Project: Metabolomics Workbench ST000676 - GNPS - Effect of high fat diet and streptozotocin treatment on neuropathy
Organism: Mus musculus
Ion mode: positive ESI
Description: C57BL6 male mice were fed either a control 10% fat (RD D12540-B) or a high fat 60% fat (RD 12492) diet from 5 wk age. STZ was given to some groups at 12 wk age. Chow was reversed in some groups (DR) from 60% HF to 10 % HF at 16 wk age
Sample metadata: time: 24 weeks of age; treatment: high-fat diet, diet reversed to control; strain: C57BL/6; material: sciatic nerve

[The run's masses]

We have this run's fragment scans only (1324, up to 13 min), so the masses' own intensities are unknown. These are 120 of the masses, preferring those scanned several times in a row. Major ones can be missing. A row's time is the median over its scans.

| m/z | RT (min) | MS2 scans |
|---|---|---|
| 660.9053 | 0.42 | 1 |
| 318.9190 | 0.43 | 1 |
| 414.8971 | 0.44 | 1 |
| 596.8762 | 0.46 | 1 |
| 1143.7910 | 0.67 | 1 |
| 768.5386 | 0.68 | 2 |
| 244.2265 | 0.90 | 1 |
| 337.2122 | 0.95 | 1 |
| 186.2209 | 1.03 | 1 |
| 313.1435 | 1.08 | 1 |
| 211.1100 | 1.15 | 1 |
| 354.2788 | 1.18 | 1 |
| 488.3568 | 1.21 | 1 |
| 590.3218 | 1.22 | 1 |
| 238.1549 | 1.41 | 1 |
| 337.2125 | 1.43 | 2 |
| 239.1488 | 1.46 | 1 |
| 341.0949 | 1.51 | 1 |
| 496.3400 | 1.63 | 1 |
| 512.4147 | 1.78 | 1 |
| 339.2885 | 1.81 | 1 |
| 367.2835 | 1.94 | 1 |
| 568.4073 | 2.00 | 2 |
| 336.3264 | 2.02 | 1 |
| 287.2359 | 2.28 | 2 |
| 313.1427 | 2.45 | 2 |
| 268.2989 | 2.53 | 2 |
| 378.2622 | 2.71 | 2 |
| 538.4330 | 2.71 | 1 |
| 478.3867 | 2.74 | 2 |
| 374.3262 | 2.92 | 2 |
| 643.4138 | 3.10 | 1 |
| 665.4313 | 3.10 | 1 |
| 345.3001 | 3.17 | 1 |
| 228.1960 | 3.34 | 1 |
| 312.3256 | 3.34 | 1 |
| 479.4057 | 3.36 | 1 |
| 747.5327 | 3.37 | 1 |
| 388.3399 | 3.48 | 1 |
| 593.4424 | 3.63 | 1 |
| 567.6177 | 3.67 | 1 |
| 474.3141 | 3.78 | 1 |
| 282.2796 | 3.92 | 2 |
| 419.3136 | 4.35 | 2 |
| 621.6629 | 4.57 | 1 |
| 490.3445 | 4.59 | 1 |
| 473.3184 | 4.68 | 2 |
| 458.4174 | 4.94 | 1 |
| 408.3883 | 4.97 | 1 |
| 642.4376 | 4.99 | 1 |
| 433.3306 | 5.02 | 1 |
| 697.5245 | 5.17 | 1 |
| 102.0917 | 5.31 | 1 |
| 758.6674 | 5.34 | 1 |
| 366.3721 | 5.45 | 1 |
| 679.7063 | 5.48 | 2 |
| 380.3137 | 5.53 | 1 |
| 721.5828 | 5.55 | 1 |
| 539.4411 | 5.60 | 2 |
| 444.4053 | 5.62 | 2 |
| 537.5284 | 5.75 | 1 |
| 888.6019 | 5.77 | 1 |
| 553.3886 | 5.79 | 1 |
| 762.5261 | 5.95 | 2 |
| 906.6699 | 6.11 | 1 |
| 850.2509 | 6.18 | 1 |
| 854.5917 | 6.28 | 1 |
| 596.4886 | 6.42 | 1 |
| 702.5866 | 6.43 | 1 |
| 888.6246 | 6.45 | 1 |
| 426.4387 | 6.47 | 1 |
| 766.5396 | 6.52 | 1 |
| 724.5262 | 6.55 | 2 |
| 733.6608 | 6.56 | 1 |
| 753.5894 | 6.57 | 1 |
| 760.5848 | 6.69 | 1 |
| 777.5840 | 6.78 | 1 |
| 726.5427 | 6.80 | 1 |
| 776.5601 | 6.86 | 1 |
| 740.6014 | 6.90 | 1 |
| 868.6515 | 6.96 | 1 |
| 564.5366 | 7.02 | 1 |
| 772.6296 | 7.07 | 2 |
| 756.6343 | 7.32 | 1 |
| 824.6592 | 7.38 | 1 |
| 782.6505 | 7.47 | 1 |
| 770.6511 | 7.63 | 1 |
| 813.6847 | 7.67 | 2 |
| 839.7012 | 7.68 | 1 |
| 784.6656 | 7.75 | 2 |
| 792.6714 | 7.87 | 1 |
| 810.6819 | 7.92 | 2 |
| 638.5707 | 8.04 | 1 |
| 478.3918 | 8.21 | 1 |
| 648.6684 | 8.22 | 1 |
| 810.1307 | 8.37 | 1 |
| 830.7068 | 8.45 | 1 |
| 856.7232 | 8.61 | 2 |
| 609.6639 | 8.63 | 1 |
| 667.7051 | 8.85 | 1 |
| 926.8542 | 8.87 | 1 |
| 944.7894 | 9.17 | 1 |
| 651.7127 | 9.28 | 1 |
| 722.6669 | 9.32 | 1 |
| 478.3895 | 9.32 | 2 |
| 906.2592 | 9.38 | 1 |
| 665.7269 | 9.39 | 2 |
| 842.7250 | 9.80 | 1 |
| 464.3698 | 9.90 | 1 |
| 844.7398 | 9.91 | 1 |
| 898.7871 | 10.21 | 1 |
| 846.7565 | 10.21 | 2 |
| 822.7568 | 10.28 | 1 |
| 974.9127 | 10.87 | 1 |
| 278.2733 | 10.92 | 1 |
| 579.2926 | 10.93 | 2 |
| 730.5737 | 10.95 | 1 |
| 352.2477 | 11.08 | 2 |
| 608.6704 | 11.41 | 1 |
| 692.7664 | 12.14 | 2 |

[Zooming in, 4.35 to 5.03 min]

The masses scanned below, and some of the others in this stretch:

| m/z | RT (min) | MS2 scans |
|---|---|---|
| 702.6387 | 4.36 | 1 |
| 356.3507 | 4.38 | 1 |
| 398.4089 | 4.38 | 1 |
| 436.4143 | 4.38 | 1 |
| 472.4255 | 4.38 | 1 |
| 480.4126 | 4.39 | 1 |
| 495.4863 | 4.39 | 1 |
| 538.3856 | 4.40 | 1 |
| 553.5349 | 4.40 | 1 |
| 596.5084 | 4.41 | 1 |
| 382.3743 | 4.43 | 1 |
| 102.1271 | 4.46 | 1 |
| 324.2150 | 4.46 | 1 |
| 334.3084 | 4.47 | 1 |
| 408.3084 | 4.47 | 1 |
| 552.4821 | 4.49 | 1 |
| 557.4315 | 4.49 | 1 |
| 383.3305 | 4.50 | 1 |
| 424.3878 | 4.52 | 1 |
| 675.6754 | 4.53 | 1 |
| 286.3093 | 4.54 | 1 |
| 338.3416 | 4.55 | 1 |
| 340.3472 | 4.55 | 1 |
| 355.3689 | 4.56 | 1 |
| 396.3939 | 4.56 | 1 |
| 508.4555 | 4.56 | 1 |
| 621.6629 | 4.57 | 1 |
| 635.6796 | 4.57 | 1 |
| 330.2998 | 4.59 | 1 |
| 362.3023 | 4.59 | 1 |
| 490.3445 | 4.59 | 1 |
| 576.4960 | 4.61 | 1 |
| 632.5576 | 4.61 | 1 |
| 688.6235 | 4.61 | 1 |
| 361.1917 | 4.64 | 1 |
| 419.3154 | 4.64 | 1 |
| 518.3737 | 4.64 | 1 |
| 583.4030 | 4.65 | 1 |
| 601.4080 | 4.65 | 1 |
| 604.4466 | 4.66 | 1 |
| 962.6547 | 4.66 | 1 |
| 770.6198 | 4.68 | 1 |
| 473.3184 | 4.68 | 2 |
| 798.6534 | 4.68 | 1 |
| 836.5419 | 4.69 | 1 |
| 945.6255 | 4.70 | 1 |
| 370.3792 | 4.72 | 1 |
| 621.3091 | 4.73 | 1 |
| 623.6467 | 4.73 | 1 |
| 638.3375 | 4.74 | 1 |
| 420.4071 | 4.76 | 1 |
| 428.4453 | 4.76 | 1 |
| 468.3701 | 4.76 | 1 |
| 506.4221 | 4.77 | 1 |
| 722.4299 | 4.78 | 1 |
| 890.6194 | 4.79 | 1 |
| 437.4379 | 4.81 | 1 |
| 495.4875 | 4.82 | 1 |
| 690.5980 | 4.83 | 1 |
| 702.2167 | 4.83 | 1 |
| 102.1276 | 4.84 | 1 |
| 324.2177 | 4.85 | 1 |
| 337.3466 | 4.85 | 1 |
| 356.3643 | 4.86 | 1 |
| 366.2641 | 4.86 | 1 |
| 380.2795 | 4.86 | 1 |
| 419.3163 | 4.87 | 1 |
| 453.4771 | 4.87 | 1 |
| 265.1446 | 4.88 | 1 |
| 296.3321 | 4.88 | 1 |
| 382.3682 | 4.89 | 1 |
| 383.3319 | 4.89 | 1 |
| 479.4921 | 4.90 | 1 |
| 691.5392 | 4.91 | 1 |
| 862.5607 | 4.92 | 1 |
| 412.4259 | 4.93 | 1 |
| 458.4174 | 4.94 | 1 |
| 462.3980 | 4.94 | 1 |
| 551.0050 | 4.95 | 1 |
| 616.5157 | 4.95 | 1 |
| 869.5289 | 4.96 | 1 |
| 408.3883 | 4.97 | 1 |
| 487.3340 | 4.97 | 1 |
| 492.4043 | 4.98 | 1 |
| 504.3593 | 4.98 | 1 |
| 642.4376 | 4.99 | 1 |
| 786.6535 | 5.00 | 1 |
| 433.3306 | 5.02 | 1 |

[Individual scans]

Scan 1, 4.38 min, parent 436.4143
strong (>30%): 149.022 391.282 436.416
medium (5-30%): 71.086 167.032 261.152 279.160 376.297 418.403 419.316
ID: Precursor loses H2O to 418.403. Small ions: 71.086 C5H11+.

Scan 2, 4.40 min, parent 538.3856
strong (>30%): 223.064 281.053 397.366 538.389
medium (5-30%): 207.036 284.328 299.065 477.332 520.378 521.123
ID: LPE 22:0, C27H56NO7P, [M+H]+; lysophosphatidylethanolamine by its class-specific fragments. The spectrum gives chain length, not branching or attachment site.
Assigned peaks: 397.366: C25H49O3+; 477.332: C25H50O6P+; 520.378: C27H55NO6P+; 538.389: C27H57NO7P+ (precursor)

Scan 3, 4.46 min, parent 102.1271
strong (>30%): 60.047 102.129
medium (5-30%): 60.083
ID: Best ion formula, uncertain: C6H16N+.

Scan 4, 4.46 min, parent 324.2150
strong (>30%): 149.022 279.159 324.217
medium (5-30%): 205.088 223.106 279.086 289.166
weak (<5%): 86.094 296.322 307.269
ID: Best ion formula, uncertain: C18H30NO4+. A better scan would help confirm this.
Assigned peaks: 149.022: C8H5O3+; 279.159: C16H23O4+; 324.217: C18H30NO4+ (precursor)

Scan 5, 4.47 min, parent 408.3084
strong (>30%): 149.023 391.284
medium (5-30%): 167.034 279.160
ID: C24H42NO4+; most likely C24H38O4 as [M+NH4]+. No structure assigned. Likely class: Benzene and substituted derivatives.
Assigned peaks: 149.023: C8H5O3+; 167.034: C8H7O4+; 279.160: C16H23O4+; 391.284: C24H39O4+

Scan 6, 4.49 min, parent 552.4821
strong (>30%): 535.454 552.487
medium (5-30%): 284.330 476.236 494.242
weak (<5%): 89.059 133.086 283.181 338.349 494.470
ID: Composition C30H66NO7+; not identified further. A better scan would help confirm this.
Assigned peaks: 284.330: C19H42N+; 535.454: C30H63O7+; 552.487: C30H66NO7+ (precursor)

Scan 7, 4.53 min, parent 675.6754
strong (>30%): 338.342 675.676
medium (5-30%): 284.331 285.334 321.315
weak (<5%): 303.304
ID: Composition C44H87N2O2+; not identified further.
Assigned peaks: 284.331: C19H42N+; 303.304: C22H39+; 321.315: C22H41O+; 338.342: C22H44NO+; 675.676: C44H87N2O2+ (precursor)

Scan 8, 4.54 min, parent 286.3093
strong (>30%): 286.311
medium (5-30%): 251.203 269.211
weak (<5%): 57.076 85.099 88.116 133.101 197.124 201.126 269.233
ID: Unknown.

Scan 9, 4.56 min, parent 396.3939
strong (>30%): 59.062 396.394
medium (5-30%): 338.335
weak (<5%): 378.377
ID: Best ion formula, uncertain: C24H50N3O+. This ion alone may not settle the call.

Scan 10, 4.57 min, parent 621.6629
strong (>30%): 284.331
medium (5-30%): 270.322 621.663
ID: Formula candidates: C41H85N2O+, score 0.10.

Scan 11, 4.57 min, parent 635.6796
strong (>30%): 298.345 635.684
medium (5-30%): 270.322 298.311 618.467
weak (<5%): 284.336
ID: Formula candidates: C42H87N2O+, score 0.40.

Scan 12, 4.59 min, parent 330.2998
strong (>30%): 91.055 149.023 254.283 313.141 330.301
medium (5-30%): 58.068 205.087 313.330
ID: Best ion formula, uncertain: C19H40NO3+.
Assigned peaks: 91.055: C7H7+; 254.283: C17H36N+; 330.301: C19H40NO3+ (precursor)

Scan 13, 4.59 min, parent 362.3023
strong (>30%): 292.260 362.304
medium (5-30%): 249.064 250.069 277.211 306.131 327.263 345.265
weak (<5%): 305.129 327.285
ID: Best ion formula, uncertain: C21H41NNaO2+. This ion alone may not settle the call.

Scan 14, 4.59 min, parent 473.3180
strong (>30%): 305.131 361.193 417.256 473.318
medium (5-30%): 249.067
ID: Best ion formula, uncertain: C29H46O3P+. Likely class: Benzene and substituted derivatives.
Assigned peaks: 249.067: C13H14O3P+; 305.131: C17H22O3P+; 361.193: C21H30O3P+; 417.256: C25H38O3P+; 473.318: C29H46O3P+ (precursor)

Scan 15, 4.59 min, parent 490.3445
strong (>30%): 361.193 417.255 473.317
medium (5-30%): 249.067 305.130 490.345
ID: Best ion formula, uncertain: C29H49NO3P+. Likely class: Benzene and substituted derivatives.
Assigned peaks: 249.067: C13H14O3P+; 305.130: C17H22O3P+; 361.193: C21H30O3P+; 417.255: C25H38O3P+; 473.317: C29H46O3P+; 490.345: C29H49NO3P+ (precursor)

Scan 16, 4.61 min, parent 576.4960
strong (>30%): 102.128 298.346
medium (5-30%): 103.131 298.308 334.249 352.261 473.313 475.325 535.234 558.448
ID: Small ions: 102.128 C6H16N+. Formula candidates: C36H66NO4+, score 0.23.

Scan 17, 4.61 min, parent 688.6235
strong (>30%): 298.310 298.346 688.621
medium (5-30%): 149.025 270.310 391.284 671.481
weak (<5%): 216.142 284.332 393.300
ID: Formula candidates: C44H82NO4+, score 0.71. If C44H82NO4+: peaks explained: 393.300 C24H41O4+, 391.284 C24H39O4+, 298.346 C20H44N+, 298.310 C19H40NO+, 284.332 C19H42N+.

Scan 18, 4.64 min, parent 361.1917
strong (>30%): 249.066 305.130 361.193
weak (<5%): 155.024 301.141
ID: C21H30O3P+; most likely C21H29O3P as [M+H]+. No structure assigned. Likely class: Benzene and substituted derivatives.
Assigned peaks: 249.066: C13H14O3P+; 305.130: C17H22O3P+; 361.193: C21H30O3P+ (precursor)

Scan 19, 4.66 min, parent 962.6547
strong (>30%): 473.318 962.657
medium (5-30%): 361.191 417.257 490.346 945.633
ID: Best ion formula, uncertain: C58H94NO6P2+. Likely class: Benzene and substituted derivatives. This ion alone may not settle the call.
Assigned peaks: 945.633: C58H91O6P2+; 962.657: C58H94NO6P2+ (precursor)

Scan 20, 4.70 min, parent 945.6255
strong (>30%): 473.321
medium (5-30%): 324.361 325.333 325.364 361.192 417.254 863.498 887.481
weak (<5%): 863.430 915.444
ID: Best ion formula, uncertain: C58H91O6P2+.
Assigned peaks: 473.321: C36H41+
Structure candidates for C29H45O3P [2M+H]+, most likely first: bis(2,4-ditert-butylphenyl) methyl phosphite, COP(Oc1ccc(C(C)(C)C)cc1C(C)(C)C)Oc1ccc(C(C)(C)C)cc1C(C)(C)C (24%); CC(C)(C)c1ccc(OP(C)(=O)Oc2ccc(C(C)(C)C)cc2C(C)(C)C)c(C(C)(C)C)c1 (11%); Cc1cc(C(C)(C)C)c(OP(O)Oc2ccc(C(C)(C)C)cc2C(C)(C)C)c(C(C)(C)C)c1 (5%); Cc1cc(C(C)(C)C)c(OP(O)Oc2c(C(C)(C)C)cccc2C(C)(C)C)c(C(C)(C)C)c1 (in silico) (3%); none of these (57%)

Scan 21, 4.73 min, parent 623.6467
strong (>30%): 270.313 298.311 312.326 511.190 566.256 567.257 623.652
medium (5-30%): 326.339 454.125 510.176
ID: Best ion formula, uncertain: C40H83N2O2+. A better scan would help confirm this.

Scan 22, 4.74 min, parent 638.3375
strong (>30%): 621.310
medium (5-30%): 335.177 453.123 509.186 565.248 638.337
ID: Best ion formula, uncertain: C33H54NO7P2+.
Assigned peaks: 453.123: C21H27O7P2+; 509.186: C25H35O7P2+; 565.248: C29H43O7P2+; 621.310: C33H51O7P2+; 638.337: C33H54NO7P2+ (precursor)
Structure candidates for C33H50O7P2 [M+NH4]+, most likely first: CC(C)(C)c1ccc(OP2OCC3(CO2)COP(=O)(Oc2ccc(C(C)(C)C)cc2C(C)(C)C)OC3)c(C(C)(C)C)c1 (39%); none of these (61%)

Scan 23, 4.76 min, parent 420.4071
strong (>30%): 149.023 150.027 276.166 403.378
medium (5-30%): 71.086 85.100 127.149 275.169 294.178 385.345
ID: C24H54NO4+; most likely C24H50O4 as [M+NH4]+. No structure assigned.

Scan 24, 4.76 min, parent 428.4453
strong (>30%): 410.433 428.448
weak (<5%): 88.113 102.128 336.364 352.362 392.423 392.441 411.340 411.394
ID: Precursor loses H2O to 410.433. Formula candidates: C27H58NO2+, score 0.90. The first would be C27H57NO2 as [M+H]+. If C27H58NO2+: fragments: 410.433 C27H56NO+, 392.423 C27H54N+, 102.128 C6H16N+, 88.113 C5H14N+.

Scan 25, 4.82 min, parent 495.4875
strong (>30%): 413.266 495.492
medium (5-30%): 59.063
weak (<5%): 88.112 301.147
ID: Best ion formula, uncertain: C31H63N2O2+. This ion alone may not settle the call.

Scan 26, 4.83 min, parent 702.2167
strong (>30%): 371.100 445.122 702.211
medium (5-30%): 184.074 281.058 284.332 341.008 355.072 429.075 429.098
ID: Likely siloxane background ion. A better scan would help confirm this.

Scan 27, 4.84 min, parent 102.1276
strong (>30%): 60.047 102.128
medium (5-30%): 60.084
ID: Best ion formula, uncertain: C6H16N+.

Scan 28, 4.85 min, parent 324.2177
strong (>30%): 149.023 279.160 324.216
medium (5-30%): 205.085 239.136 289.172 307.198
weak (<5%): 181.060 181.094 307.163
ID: Composition C18H30NO4+; not identified further. A better scan would help confirm this.
Assigned peaks: 149.023: C8H5O3+; 279.160: C16H23O4+; 324.216: C18H30NO4+ (precursor)

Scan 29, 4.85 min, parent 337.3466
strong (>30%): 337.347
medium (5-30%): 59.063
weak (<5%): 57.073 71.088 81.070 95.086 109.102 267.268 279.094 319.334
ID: Best ion formula, uncertain: C23H45O+. This ion alone may not settle the call.

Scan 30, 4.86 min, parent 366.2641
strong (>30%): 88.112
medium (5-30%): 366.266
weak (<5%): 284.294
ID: Best ion formula, uncertain: C21H36NO4+. A better scan would help confirm this.
Assigned peaks: 88.112: C5H14N+; 366.266: C21H36NO4+ (precursor)

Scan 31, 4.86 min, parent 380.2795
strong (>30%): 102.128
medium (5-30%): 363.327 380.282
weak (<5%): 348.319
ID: Small ions: 102.128 C6H16N+. Formula candidates: C22H38NO4+, score 0.50.

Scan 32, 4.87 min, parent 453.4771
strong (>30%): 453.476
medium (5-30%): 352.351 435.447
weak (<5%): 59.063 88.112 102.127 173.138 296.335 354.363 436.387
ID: Small ions: 102.127 C6H16N+, 88.112 C5H14N+.

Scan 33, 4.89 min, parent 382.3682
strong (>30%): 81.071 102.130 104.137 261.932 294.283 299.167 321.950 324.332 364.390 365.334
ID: Best ion formula, uncertain: C24H48NO2+.

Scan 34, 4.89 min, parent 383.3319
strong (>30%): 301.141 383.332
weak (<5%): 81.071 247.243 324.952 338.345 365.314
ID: Best ion formula, uncertain: C27H43O+. This spectrum alone may not be enough to confirm it.

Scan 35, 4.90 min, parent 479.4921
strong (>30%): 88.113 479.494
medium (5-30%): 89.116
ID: Best ion formula, uncertain: C31H63N2O+.
Assigned peaks: 88.113: C5H14N+; 479.494: C31H63N2O+ (precursor)

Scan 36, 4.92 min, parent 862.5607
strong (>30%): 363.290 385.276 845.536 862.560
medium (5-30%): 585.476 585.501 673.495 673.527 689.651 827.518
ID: Composition C48H81NO10P+; not identified further. Likely class: Glycerophospholipids.
Assigned peaks: 363.290: C23H39O3+; 385.276: C28H35N+•; 673.495: C41H70O5P+; 827.518: C48H76O9P+; 845.536: C48H78O10P+; 862.560: C48H81NO10P+ (precursor)

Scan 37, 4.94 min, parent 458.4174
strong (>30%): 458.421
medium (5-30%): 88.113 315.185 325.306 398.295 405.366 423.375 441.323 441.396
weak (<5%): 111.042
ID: Best ion formula, uncertain: C27H56NO4+. A better scan would help confirm this.

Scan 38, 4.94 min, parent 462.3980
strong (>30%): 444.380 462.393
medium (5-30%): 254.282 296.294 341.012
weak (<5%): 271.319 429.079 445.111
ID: C29H52NO3+; most likely C29H51NO3 as [M+H]+. No structure assigned.
Assigned peaks: 254.282: C17H36N+; 296.294: C19H38NO+; 444.380: C29H50NO2+; 462.393: C29H52NO3+ (precursor)

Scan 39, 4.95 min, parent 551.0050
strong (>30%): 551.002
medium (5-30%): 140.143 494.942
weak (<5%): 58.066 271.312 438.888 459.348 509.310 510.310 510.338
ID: Precursor loses C4H8 to 494.942. Small ions: 140.143 C9H18N+.

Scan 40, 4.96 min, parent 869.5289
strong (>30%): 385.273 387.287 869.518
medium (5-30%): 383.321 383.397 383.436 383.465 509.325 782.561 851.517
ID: Best ion formula, uncertain: C50H78O10P+. This ion alone may not settle the call.
Assigned peaks: 387.287: C25H39O3+; 851.517: C50H76O9P+

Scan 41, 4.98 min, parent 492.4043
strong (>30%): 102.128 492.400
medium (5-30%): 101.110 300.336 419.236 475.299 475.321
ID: Best ion formula, uncertain: C30H54NO4+. A better scan would help confirm this.

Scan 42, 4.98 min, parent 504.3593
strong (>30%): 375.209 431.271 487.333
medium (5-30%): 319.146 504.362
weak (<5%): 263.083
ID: Composition C30H51NO3P+; not identified further. This ion alone may not settle the call.
Assigned peaks: 263.083: C14H16O3P+; 319.146: C18H24O3P+; 375.209: C22H32O3P+; 431.271: C26H40O3P+; 487.333: C30H48O3P+; 504.362: C30H51NO3P+ (precursor)

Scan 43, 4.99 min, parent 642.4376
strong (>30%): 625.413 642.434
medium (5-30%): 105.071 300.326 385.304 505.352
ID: Best ion formula, uncertain: C37H61N3O4P+. A better scan would help confirm this.
Assigned peaks: 300.326: C19H42NO+; 505.352: C29H50N2O3P+; 625.413: C37H58N2O4P+; 642.434: C37H61N3O4P+ (precursor)

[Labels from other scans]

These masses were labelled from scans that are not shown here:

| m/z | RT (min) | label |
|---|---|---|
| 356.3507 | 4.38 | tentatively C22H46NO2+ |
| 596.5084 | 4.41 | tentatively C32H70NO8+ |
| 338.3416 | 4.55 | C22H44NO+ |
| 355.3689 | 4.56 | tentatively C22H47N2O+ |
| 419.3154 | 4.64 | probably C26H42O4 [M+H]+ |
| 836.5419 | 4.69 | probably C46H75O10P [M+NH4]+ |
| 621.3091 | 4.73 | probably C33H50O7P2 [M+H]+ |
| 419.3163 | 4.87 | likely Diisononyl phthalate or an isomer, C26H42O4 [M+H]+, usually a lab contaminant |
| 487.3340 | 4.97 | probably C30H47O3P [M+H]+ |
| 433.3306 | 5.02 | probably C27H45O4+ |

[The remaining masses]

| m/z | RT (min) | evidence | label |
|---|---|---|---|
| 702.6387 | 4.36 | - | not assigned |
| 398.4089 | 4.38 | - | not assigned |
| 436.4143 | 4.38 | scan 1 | not assigned |
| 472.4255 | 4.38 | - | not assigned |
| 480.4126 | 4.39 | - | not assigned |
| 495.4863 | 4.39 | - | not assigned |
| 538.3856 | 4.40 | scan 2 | LPE 22:0, C27H56NO7P [M+H]+ |
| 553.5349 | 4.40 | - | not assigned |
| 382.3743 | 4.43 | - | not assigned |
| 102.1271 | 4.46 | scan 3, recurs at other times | tentatively C6H16N+ (perhaps background, or a peak's tail) |
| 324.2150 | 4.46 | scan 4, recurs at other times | tentatively C18H30NO4+ (perhaps background, or a peak's tail) |
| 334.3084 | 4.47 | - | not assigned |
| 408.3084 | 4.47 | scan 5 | probably C24H38O4 [M+NH4]+ |
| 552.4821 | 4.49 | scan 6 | probably C30H66NO7+ |
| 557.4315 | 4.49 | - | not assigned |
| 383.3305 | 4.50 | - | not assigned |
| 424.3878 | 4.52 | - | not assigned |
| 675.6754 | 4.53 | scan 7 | C44H87N2O2+ |
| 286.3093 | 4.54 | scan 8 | not assigned |
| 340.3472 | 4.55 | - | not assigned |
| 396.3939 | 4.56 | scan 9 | tentatively C24H50N3O+ |
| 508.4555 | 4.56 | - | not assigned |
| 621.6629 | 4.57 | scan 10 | not assigned |
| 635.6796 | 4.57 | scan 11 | not assigned |
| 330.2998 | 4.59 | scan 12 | tentatively C19H40NO3+ |
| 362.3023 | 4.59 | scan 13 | tentatively C21H41NNaO2+ |
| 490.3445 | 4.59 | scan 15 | tentatively C29H49NO3P+ |
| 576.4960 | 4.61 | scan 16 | not assigned |
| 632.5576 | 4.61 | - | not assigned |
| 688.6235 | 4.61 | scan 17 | not assigned |
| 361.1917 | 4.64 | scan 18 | probably C21H29O3P [M+H]+ |
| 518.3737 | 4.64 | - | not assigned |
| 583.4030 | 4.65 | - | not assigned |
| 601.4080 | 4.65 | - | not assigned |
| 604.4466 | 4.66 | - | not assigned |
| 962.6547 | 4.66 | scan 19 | tentatively C58H94NO6P2+ |
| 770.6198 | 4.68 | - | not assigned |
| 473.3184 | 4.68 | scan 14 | tentatively C29H46O3P+ |
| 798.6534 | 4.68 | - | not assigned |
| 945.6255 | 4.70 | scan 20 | tentatively C58H91O6P2+ |
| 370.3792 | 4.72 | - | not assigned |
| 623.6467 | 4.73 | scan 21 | tentatively C40H83N2O2+ |
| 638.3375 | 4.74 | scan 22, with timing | probably [M+NH4]+ of the molecule that gives 621.3091 (C33H50O7P2) |
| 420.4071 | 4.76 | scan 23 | probably C24H50O4 [M+NH4]+ |
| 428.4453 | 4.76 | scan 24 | not assigned |
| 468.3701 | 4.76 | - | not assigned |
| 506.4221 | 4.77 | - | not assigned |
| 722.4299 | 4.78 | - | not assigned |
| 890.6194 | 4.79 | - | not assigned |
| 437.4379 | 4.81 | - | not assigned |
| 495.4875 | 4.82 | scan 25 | tentatively C31H63N2O2+ |
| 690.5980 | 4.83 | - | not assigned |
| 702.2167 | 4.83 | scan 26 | probably a siloxane background ion |
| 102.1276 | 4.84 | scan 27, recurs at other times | tentatively C6H16N+ (perhaps background, or a peak's tail) |
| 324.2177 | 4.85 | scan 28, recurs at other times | probably C18H30NO4+ (perhaps background, or a peak's tail) |
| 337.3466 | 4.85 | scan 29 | tentatively C23H45O+ |
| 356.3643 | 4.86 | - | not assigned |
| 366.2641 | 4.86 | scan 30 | tentatively C21H36NO4+ |
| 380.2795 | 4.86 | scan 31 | not assigned |
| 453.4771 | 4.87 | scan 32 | not assigned |
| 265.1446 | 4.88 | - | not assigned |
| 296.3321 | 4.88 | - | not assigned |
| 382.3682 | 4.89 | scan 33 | tentatively C24H48NO2+ |
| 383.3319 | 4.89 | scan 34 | tentatively C27H43O+ |
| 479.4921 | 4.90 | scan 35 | tentatively C31H63N2O+ |
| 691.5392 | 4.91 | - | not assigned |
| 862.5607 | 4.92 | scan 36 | C48H81NO10P+ |
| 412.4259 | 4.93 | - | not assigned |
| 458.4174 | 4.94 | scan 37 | tentatively C27H56NO4+ |
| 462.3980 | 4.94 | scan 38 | probably C29H51NO3 [M+H]+ |
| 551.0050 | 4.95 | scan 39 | not assigned |
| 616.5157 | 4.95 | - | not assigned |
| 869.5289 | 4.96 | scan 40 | tentatively C50H78O10P+ |
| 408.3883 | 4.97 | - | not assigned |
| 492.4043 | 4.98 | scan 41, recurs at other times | tentatively C30H54NO4+ (perhaps background, or a peak's tail) |
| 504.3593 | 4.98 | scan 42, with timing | probably [M+NH4]+ of the molecule that gives 487.3340 (C30H47O3P) |
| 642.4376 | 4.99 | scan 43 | tentatively C37H61N3O4P+ |
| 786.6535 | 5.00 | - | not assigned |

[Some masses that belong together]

- At 4.73 min, 2 masses probably come from one molecule, C33H50O7P2: 621.3091 [M+H]+ and 638.3375 [M+NH4]+.
- At 4.97 min, 2 masses probably come from one molecule, C30H47O3P: 487.3340 [M+H]+ and 504.3593 [M+NH4]+.